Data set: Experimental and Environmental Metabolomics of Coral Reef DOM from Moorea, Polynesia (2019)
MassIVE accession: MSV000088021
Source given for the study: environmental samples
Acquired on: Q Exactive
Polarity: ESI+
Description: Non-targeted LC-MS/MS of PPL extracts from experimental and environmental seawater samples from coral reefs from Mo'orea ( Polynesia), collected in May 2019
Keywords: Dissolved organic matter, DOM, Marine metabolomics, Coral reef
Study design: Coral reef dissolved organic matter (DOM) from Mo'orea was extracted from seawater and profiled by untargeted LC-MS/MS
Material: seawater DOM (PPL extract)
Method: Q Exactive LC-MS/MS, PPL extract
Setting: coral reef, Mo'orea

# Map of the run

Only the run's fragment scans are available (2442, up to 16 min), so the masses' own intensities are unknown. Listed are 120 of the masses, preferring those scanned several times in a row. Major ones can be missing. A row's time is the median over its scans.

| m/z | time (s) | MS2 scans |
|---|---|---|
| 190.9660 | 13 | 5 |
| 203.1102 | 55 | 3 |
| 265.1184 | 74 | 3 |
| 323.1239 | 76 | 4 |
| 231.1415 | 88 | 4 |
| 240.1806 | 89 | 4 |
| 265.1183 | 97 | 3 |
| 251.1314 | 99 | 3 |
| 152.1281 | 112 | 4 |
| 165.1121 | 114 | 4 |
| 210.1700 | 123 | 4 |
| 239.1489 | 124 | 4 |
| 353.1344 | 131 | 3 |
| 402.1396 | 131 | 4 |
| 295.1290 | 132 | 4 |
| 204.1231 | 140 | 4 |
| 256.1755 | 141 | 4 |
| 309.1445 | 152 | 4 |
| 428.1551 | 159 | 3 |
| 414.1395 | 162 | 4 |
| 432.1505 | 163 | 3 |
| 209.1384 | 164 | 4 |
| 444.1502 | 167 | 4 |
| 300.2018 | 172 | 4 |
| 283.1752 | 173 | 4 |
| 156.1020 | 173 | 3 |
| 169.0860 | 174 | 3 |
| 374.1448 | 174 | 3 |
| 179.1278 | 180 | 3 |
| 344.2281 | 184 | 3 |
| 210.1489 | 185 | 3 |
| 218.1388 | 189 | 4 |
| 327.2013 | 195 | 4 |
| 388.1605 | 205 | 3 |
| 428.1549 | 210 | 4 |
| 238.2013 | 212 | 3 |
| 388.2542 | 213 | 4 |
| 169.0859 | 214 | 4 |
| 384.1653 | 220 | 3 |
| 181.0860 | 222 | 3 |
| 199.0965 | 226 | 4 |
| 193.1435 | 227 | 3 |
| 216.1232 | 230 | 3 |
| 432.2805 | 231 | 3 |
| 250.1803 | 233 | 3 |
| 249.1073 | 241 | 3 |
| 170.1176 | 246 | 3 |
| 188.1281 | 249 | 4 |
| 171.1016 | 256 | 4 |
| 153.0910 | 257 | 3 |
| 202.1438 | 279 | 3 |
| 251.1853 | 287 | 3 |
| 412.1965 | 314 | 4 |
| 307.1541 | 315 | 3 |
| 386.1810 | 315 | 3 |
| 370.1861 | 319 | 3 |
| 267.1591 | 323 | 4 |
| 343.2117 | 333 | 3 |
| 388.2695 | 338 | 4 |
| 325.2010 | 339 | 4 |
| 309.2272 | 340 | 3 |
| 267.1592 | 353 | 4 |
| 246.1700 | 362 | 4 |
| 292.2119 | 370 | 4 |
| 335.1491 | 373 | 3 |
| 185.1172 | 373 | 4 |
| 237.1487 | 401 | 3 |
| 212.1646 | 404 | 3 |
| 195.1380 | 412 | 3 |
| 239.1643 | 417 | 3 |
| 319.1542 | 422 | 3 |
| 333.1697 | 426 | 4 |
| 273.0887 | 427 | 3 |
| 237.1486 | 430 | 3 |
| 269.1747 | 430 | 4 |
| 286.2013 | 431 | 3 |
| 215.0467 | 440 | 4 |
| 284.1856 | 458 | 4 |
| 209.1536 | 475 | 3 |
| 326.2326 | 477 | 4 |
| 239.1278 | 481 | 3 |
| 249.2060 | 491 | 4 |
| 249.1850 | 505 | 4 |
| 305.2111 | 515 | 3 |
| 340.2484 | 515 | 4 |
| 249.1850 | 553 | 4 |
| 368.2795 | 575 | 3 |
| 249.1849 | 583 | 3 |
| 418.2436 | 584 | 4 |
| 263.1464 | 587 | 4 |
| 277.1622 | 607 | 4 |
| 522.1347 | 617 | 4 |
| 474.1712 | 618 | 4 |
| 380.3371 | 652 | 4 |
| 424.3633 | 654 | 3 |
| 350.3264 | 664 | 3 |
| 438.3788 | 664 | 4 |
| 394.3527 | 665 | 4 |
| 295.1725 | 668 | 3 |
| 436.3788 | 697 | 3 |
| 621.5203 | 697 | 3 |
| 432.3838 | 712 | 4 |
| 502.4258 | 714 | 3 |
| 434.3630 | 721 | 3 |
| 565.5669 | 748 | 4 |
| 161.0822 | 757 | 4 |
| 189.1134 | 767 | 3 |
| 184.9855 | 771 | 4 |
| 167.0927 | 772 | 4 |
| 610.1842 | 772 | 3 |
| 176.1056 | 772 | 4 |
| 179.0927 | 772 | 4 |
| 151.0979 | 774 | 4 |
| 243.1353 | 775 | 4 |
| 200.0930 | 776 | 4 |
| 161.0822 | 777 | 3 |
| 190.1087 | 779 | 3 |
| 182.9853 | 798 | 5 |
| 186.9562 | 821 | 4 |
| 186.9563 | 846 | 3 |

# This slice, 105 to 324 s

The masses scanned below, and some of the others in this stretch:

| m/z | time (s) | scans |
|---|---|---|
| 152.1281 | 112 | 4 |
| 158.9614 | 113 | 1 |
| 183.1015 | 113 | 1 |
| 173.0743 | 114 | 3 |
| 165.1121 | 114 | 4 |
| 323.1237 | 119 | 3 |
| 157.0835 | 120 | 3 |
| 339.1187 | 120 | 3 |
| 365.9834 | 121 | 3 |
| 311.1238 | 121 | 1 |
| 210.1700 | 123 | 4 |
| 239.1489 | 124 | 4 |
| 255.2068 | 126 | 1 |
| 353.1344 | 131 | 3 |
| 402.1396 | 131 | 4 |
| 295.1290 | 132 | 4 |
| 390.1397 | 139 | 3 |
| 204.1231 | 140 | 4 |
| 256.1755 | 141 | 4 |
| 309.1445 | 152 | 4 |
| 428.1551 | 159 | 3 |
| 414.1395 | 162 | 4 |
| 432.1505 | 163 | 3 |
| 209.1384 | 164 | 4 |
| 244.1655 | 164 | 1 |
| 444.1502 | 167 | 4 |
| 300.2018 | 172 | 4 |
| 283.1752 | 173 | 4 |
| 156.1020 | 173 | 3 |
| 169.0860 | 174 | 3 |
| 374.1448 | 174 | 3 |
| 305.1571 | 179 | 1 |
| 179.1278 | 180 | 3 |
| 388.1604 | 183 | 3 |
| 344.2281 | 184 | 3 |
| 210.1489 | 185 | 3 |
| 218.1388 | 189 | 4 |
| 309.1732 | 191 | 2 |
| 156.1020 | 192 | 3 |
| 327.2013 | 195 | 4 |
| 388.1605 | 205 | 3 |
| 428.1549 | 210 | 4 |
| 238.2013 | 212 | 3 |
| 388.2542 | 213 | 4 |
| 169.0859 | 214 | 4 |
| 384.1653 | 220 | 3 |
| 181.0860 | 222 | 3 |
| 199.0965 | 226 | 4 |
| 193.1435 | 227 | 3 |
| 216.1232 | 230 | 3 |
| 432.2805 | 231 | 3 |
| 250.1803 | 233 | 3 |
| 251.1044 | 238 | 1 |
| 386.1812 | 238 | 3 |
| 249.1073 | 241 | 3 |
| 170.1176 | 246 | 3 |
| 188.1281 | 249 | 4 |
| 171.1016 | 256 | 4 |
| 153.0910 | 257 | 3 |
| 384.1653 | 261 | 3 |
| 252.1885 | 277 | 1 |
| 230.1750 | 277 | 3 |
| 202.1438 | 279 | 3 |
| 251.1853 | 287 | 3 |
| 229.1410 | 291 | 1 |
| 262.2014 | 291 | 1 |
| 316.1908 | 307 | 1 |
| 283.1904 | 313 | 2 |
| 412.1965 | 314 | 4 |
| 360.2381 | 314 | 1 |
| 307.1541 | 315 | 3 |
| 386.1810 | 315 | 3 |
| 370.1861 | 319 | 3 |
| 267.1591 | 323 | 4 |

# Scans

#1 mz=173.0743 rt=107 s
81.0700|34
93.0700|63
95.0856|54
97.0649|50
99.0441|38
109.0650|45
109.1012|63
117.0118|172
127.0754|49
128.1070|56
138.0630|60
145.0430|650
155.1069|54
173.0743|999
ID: Likely formula C7H12N2OS ([M+H]+, ion C7H13N2OS+).
Fragment ions:
- 81.0700 = C6H9+ (loss of CH4N2OS)
- 93.0700 = C7H9+ (loss of H4N2OS)
- 95.0856 = C7H11+ (loss of H2N2OS)
- 97.0649 = C6H9O+ (loss of CH4N2S)
- 109.0650 = C7H9O+ (loss of H4N2S)
- 117.0118 = C3H5N2OS+ (loss of C4H8)
- 145.0430 = C5H9N2OS+ (loss of C2H4)
- 173.0743 = precursor

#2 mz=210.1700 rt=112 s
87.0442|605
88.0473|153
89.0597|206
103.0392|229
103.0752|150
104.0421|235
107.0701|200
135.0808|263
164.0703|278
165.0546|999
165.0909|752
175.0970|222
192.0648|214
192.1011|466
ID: Best ion formula, uncertain: C9H24NO4+. The call may need more than this one scan.

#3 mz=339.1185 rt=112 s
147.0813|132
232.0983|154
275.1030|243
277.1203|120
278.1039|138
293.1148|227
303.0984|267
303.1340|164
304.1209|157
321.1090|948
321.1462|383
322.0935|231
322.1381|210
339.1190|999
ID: The ion is C15H19N2O7+. This scan alone may not settle the call.

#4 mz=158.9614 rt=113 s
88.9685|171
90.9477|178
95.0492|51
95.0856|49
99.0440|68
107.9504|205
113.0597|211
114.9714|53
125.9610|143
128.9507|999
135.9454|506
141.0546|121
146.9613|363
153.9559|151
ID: Likely salt cluster ion.

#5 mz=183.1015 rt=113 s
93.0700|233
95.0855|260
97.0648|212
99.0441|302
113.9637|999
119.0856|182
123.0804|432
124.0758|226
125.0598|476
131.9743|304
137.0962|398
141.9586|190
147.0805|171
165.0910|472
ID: Likely formula C10H14O3 ([M+H]+, ion C10H15O3+).
Fragment ions:
- 93.0700 = C7H9+ (loss of C3H6O3)
- 95.0855 = C7H11+ (loss of C3H4O3)
- 97.0648 = C6H9O+ (loss of C4H6O2)
- 99.0441 = C5H7O2+ (loss of C5H8O)
- 119.0856 = C9H11+ (loss of CH2O2 + H2O)
- 123.0804 = C8H11O+ (loss of C2H4O2)
- 125.0598 = C7H9O2+ (loss of C3H6O)
- 137.0962 = C9H13O+ (loss of CH2O2)
- 147.0805 = C10H11O+ (loss of 2 H2O)
- 165.0910 = C10H13O2+ (loss of H2O)

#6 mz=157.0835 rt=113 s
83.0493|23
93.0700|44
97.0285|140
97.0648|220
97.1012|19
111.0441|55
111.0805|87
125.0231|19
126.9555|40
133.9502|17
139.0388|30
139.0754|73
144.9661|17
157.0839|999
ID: The ion is C6H14NaO3+. This ion alone may not settle the call.

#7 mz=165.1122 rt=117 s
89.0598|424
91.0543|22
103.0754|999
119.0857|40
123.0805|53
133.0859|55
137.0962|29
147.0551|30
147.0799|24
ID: Likely Triethylene glycol monomethyl ether, COCCOCCOCCO (C7H16O4, [M+H]+). Class: Organooxygen compounds.
Fragment ions:
- 89.0598 = C4H9O2+ (loss of C3H8O2)
- 103.0754 = C5H11O2+ from *CCOCCOC
- 133.0859 = C6H13O3+ (loss of CH4O)
Ranked candidates for C7H16O4 [M+H]+:
- Triethylene glycol monomethyl ether, COCCOCCOCCO, p=0.73
- none of these, p=0.27

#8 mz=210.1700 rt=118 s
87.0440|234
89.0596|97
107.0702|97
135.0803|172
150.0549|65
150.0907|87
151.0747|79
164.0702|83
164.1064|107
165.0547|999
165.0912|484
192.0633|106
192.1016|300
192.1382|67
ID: Best ion formula, uncertain: C9H24NO4+. The call may need more than this one scan.

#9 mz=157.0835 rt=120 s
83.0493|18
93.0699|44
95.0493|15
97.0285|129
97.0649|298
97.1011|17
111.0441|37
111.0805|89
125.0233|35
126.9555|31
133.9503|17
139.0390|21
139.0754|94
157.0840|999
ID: The ion is C6H14NaO3+. This ion alone may not settle the call.

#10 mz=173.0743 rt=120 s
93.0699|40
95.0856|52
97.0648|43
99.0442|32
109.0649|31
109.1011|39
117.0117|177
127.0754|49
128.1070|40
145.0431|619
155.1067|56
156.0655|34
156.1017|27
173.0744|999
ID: Likely formula C7H12N2OS ([M+H]+, ion C7H13N2OS+).
Fragment ions:
- 93.0699 = C7H9+ (loss of H4N2OS)
- 95.0856 = C7H11+ (loss of H2N2OS)
- 97.0648 = C6H9O+ (loss of CH4N2S)
- 109.0649 = C7H9O+ (loss of H4N2S)
- 117.0117 = C3H5N2OS+ (loss of C4H8)
- 145.0431 = C5H9N2OS+ (loss of C2H4)
- 173.0744 = precursor

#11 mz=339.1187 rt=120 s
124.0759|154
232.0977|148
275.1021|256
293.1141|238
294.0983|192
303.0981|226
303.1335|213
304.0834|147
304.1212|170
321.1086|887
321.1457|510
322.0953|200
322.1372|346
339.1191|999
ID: Likely formula C15H18N2O7 ([M+H]+, ion C15H19N2O7+).
Fragment ions:
- 124.0759 = C7H10NO+
- 232.0977 = C13H14NO3+
- 275.1021 = C14H15N2O4+ (loss of CH2O2 + H2O)
- 293.1141 = C14H17N2O5+ (loss of CH2O2)
- 294.0983 = C14H16NO6+ (loss of CH3NO)
- 303.0981 = C15H15N2O5+ (loss of 2 H2O)
- 321.1086 = C15H17N2O6+ (loss of H2O)
- 339.1191 = precursor

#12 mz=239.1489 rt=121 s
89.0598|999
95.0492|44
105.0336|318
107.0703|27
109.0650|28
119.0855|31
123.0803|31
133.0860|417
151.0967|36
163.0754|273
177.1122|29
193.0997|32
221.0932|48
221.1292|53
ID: Tentatively pentaethylene glycol, OCCOCCOCCOCCOCCO (C10H22O6, [M+H]+). Class: Organooxygen compounds.
Fragment ions:
- 89.0598 = C4H9O2+
- 95.0492 = C6H7O+
- 105.0336 = C7H5O+
- 133.0860 = C6H13O3+
Ranked candidates for C10H22O6 [M+H]+:
- pentaethylene glycol, OCCOCCOCCOCCOCCO, p=0.62
- none of these, p=0.38

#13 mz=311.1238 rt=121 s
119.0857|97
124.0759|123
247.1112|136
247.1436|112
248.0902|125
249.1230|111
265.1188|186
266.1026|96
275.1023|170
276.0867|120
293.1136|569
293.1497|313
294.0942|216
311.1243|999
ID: Likely formula C14H18N2O6 ([M+H]+, ion C14H19N2O6+).
Fragment ions:
- 119.0857 = C9H11+
- 124.0759 = C7H10NO+
- 249.1230 = C13H17N2O3+ (loss of CH2O3)
- 265.1188 = C13H17N2O4+ (loss of CH2O2)
- 266.1026 = C13H16NO5+ (loss of CH3NO)
- 275.1023 = C14H15N2O4+ (loss of 2 H2O)
- 276.0867 = C14H14NO5+ (loss of H2O + NH3)
- 293.1136 = C14H17N2O5+ (loss of H2O)
- 311.1243 = precursor

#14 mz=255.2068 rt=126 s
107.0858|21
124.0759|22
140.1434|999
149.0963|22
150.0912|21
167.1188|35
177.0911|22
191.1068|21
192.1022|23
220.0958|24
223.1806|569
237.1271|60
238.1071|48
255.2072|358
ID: Best ion formula, uncertain: C14H27N2O2+.
Fragment ions:
- 140.1434 = C9H18N+
- 223.1806 = C13H23N2O+ (loss of CH4O)
- 255.2072 = precursor

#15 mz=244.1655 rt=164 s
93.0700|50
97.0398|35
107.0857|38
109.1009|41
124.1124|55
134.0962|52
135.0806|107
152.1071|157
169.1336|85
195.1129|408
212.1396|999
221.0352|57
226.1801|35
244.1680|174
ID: Likely formula C11H21N3O3 ([M+H]+, ion C11H22N3O3+).
Fragment ions:
- 93.0700 = C7H9+
- 109.1009 = C8H13+
- 124.1124 = C8H14N+
- 134.0962 = C9H12N+
- 135.0806 = C9H11O+
- 152.1071 = C9H14NO+ (loss of C2H8N2O2)
- 169.1336 = C9H17N2O+ (loss of C2H5NO2)
- 195.1129 = C10H15N2O2+
- 212.1396 = C10H18N3O2+ (loss of CH4O)
- 244.1680 = precursor

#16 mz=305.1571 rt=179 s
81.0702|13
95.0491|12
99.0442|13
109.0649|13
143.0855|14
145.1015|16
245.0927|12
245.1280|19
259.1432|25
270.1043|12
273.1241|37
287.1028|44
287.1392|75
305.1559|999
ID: The ion is C12H26NaO7+. This ion alone may not settle the call.

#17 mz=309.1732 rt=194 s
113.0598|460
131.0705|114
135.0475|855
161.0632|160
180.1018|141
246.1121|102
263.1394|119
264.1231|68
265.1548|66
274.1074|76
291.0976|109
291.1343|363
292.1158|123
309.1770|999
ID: Low-mass fragments fit 131.0705 C6H11O3+.

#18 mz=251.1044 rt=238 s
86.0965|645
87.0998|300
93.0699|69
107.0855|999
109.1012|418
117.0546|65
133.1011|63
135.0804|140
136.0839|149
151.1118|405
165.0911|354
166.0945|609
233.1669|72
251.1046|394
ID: Low-mass fragments fit 165.0911 C10H13O2+, 151.1118 C10H15O+, 135.0804 C9H11O+, 133.1011 C10H13+, 117.0546 C5H9O3+, 109.1012 C8H13+, 107.0855 C8H11+, 93.0699 C7H9+, 86.0965 C5H12N+. Commonly read as 86.0965 (leucine or isoleucine immonium), though other structures fit.

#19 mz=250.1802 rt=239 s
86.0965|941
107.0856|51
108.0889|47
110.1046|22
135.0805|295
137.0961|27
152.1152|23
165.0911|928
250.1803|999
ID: Likely formula C15H23NO2 ([M+H]+, ion C15H24NO2+).
Fragment ions:
- 86.0965 = C5H12N+
- 107.0856 = C8H11+
- 135.0805 = C9H11O+
- 165.0911 = C10H13O2+ (loss of C5H11N)
- 250.1803 = precursor

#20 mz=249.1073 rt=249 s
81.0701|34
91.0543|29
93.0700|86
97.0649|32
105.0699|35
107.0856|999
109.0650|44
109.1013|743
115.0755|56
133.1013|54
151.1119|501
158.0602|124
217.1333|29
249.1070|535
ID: Low-mass fragments fit 133.1013 C10H13+, 115.0755 C6H11O2+, 109.1013 C8H13+, 107.0856 C8H11+, 93.0700 C7H9+. Formula candidates: C11H22O2PS+, score 0.10.

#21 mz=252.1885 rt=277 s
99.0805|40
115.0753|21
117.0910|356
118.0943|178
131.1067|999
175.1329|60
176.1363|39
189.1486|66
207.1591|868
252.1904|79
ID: Best ion formula, uncertain: C12H27O5+. The selected precursor is its M+1 isotope peak.

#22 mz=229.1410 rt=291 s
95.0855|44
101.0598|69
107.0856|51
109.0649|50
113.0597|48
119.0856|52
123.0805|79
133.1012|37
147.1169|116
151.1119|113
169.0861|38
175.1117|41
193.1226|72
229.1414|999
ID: Likely formula C10H22O4 ([M+Na]+, ion C10H22NaO4+). Class: Organooxygen compounds. This ion alone may not settle the call.
Fragment ions:
- 95.0855 = C7H11+
- 101.0598 = C5H9O2+
- 107.0856 = C8H11+
- 109.0649 = C7H9O+
- 113.0597 = C6H9O2+
- 119.0856 = C9H11+
- 123.0805 = C8H11O+
- 133.1012 = C10H13+
- 151.1119 = C10H15O+
- 229.1414 = precursor

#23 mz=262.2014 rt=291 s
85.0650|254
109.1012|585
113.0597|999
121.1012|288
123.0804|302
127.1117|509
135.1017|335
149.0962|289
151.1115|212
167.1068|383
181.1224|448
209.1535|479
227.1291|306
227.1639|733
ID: Best ion formula, uncertain: C13H28NO4+.
Fragment ions:
- 85.0650 = C5H9O+
- 109.1012 = C8H13+
- 113.0597 = C6H9O2+
- 121.1012 = C9H13+
- 123.0804 = C8H11O+
- 127.1117 = C8H15O+
- 135.1017 = C6H15O3+
- 149.0962 = C10H13O+
- 151.1115 = C10H15O+
- 167.1068 = C10H15O2+
- 181.1224 = C11H17O2+
- 209.1535 = C13H21O2+ (loss of 2 H2O + NH3)
- 227.1639 = C13H23O3+ (loss of H2O + NH3)

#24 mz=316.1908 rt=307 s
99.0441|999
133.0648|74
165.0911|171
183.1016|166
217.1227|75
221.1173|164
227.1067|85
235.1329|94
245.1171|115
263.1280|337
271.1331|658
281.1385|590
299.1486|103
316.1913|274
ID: Best ion formula, uncertain: C19H26NO3+.
Fragment ions:
- 99.0441 = C5H7O2+
- 133.0648 = C9H9O+
- 165.0911 = C10H13O2+
- 183.1016 = C10H15O3+
- 217.1227 = C14H17O2+ (loss of C5H9NO)
- 221.1173 = C13H17O3+ (loss of C6H9N)
- 227.1067 = C15H15O2+ (loss of C4H11NO)
- 235.1329 = C14H19O3+ (loss of C5H7N)
- 245.1171 = C15H17O3+ (loss of C4H9N)
- 271.1331 = C17H19O3+ (loss of C2H7N)
- 316.1913 = precursor

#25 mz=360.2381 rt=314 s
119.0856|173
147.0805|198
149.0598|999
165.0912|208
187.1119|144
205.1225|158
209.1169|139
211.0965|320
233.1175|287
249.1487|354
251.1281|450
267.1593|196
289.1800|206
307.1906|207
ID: Likely formula C18H30O6 ([M+NH4]+, ion C18H34NO6+).
Fragment ions:
- 119.0856 = C9H11+
- 147.0805 = C10H11O+
- 149.0598 = C9H9O2+
- 165.0912 = C10H13O2+
- 187.1119 = C13H15O+
- 249.1487 = C15H21O3+
- 267.1593 = C15H23O4+
- 289.1800 = C18H25O3+
- 307.1906 = C18H27O4+ (loss of 2 H2O + NH3)

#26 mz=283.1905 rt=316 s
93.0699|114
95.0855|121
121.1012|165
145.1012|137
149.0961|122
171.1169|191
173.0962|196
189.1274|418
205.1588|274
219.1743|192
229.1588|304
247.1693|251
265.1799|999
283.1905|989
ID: Likely formula C16H26O4 ([M+H]+, ion C16H27O4+).
Fragment ions:
- 93.0699 = C7H9+
- 95.0855 = C7H11+
- 121.1012 = C9H13+
- 145.1012 = C11H13+
- 149.0961 = C10H13O+
- 171.1169 = C13H15+
- 189.1274 = C13H17O+
- 205.1588 = C14H21O+ (loss of C2H6O3)
- 219.1743 = C15H23O+ (loss of CH2O2 + H2O)
- 229.1588 = C16H21O+ (loss of 3 H2O)
- 247.1693 = C16H23O2+ (loss of 2 H2O)
- 265.1799 = C16H25O3+ (loss of H2O)
- 283.1905 = precursor

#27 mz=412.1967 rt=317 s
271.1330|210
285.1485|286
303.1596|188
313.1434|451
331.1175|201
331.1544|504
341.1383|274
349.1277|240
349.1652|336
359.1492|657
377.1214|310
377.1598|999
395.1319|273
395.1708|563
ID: Likely formula C20H26O8 ([M+NH4]+, ion C20H30NO8+).
Fragment ions:
- 271.1330 = C17H19O3+
- 285.1485 = C18H21O3+
- 303.1596 = C18H23O4+
- 313.1434 = C19H21O4+
- 331.1175 = C18H19O6+
- 331.1544 = C19H23O5+
- 341.1383 = C20H21O5+
- 349.1277 = C18H21O7+
- 349.1652 = C19H25O6+ (loss of CH5NO2)
- 359.1492 = C20H23O6+ (loss of 2 H2O + NH3)
- 377.1598 = C20H25O7+ (loss of H2O + NH3)
- 395.1708 = C20H27O8+ (loss of NH3)

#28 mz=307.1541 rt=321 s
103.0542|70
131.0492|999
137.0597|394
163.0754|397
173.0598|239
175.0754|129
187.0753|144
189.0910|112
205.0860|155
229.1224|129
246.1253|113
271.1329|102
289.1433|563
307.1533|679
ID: The ion is C17H23O5+.
Fragment ions:
- 103.0542 = C8H7+
- 131.0492 = C9H7O+
- 137.0597 = C8H9O2+
- 163.0754 = C10H11O2+
- 173.0598 = C11H9O2+
- 175.0754 = C11H11O2+
- 187.0753 = C12H11O2+
- 189.0910 = C12H13O2+
- 205.0860 = C12H13O3+
- 229.1224 = C15H17O2+ (loss of C2H6O3)
- 246.1253 = C15H18O3+•
- 271.1329 = C17H19O3+ (loss of 2 H2O)
- 289.1433 = C17H21O4+ (loss of H2O)
- 307.1533 = precursor

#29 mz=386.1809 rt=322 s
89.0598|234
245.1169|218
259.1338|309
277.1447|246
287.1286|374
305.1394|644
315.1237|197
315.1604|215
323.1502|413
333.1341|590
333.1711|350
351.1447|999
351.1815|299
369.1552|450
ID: Likely formula C18H24O8 ([M+NH4]+, ion C18H28NO8+).
Fragment ions:
- 89.0598 = C4H9O2+
- 245.1169 = C15H17O3+
- 259.1338 = C16H19O3+
- 287.1286 = C17H19O4+
- 305.1394 = C17H21O5+
- 315.1237 = C18H19O5+
- 333.1341 = C18H21O6+ (loss of 2 H2O + NH3)
- 351.1447 = C18H23O7+ (loss of H2O + NH3)
- 369.1552 = C18H25O8+ (loss of NH3)

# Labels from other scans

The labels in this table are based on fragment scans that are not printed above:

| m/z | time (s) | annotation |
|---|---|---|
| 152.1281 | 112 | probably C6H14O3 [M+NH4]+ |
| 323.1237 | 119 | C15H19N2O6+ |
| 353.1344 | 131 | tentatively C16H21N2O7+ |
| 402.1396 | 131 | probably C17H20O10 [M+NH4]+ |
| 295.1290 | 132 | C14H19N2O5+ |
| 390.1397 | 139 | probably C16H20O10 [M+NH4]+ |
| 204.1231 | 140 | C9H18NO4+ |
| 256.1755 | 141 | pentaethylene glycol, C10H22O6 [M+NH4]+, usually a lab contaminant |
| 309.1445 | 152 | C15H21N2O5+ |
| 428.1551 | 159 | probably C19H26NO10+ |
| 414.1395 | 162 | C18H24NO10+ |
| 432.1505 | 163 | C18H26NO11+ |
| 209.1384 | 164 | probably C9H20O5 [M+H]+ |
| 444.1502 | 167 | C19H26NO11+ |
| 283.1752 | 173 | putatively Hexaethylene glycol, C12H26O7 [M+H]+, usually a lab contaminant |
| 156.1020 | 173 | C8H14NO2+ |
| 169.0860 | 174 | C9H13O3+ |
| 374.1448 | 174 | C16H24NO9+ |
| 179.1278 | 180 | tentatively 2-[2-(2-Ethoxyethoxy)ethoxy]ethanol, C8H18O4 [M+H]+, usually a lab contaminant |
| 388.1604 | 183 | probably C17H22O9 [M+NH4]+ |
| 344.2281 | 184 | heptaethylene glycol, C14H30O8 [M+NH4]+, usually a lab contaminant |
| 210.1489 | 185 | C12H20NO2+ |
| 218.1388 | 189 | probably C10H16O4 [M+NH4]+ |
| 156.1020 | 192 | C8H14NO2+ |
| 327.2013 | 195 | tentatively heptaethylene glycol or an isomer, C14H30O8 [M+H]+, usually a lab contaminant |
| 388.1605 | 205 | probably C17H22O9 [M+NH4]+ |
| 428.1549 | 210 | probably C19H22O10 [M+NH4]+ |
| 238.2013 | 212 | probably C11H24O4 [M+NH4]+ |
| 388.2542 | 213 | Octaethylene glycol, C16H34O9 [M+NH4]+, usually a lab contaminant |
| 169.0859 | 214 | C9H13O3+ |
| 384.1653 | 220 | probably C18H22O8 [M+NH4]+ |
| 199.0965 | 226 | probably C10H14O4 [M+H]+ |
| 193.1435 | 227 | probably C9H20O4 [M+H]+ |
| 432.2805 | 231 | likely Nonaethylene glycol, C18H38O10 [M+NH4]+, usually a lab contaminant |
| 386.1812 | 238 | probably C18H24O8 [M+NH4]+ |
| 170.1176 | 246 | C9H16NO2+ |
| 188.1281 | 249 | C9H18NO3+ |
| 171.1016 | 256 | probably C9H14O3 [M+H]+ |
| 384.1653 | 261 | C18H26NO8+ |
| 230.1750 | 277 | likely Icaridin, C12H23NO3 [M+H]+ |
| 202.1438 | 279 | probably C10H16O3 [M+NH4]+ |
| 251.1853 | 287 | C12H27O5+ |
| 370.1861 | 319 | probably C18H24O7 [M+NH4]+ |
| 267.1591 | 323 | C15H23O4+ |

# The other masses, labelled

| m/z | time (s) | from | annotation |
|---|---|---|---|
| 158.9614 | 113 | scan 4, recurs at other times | probably a salt cluster ion (perhaps background, or a peak's tail) |
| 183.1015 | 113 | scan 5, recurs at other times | probably C10H14O3 [M+H]+ (perhaps background, or a peak's tail) |
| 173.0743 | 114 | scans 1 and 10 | probably C7H12N2OS [M+H]+ |
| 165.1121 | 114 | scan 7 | likely Triethylene glycol monomethyl ether, C7H16O4 [M+H]+, usually a lab contaminant |
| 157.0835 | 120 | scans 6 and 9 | probably C6H14NaO3+ |
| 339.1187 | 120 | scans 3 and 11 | probably C15H18N2O7 [M+H]+ |
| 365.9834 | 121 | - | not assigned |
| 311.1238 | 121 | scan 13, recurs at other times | probably C14H18N2O6 [M+H]+ (perhaps background, or a peak's tail) |
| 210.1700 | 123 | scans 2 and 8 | tentatively C9H24NO4+ |
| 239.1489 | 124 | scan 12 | tentatively pentaethylene glycol, C10H22O6 [M+H]+, usually a lab contaminant |
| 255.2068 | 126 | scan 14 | tentatively C14H27N2O2+ |
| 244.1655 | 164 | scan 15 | probably C11H21N3O3 [M+H]+ |
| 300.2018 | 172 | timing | probably [M+NH4]+ of the molecule that gives 283.1752 (putatively Hexaethylene glycol), usually a lab contaminant |
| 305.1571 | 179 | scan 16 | probably C12H26NaO7+ |
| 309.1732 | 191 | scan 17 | not assigned |
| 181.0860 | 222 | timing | probably [M+H-H2O]+ of the molecule that gives 199.0965 (C10H14O4) |
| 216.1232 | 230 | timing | probably [M+NH4]+ of the molecule that gives 199.0965 (C10H14O4) |
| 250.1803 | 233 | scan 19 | probably C15H23NO2 [M+H]+ |
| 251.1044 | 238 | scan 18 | not assigned |
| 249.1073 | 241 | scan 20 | not assigned |
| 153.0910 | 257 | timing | probably [M+H-H2O]+ of the molecule that gives 171.1016 (C9H14O3) |
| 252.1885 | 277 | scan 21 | perhaps an isotope peak of C12H27O5+ |
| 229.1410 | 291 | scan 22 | probably C10H22O4 [M+Na]+ |
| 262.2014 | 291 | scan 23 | tentatively C13H28NO4+ |
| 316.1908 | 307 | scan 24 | tentatively C19H26NO3+ |
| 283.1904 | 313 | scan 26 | probably C16H26O4 [M+H]+ |
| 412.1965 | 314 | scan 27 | probably C20H26O8 [M+NH4]+ |
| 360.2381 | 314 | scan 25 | probably C18H30O6 [M+NH4]+ |
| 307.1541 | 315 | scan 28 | C17H23O5+ |
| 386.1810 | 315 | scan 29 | probably C18H24O8 [M+NH4]+ |

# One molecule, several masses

- At 173 s, 2 masses probably come from one molecule, putatively Hexaethylene glycol (C12H26O7), usually a lab contaminant: 283.1752 [M+H]+ and 300.2018 [M+NH4]+.
- At 226 s, 3 masses probably come from one molecule, C10H14O4: 199.0965 [M+H]+, 216.1232 [M+NH4]+ and 181.0860 [M+H-H2O]+.
- At 256 s, 2 masses probably come from one molecule, C9H14O3: 171.1016 [M+H]+ and 153.0910 [M+H-H2O]+.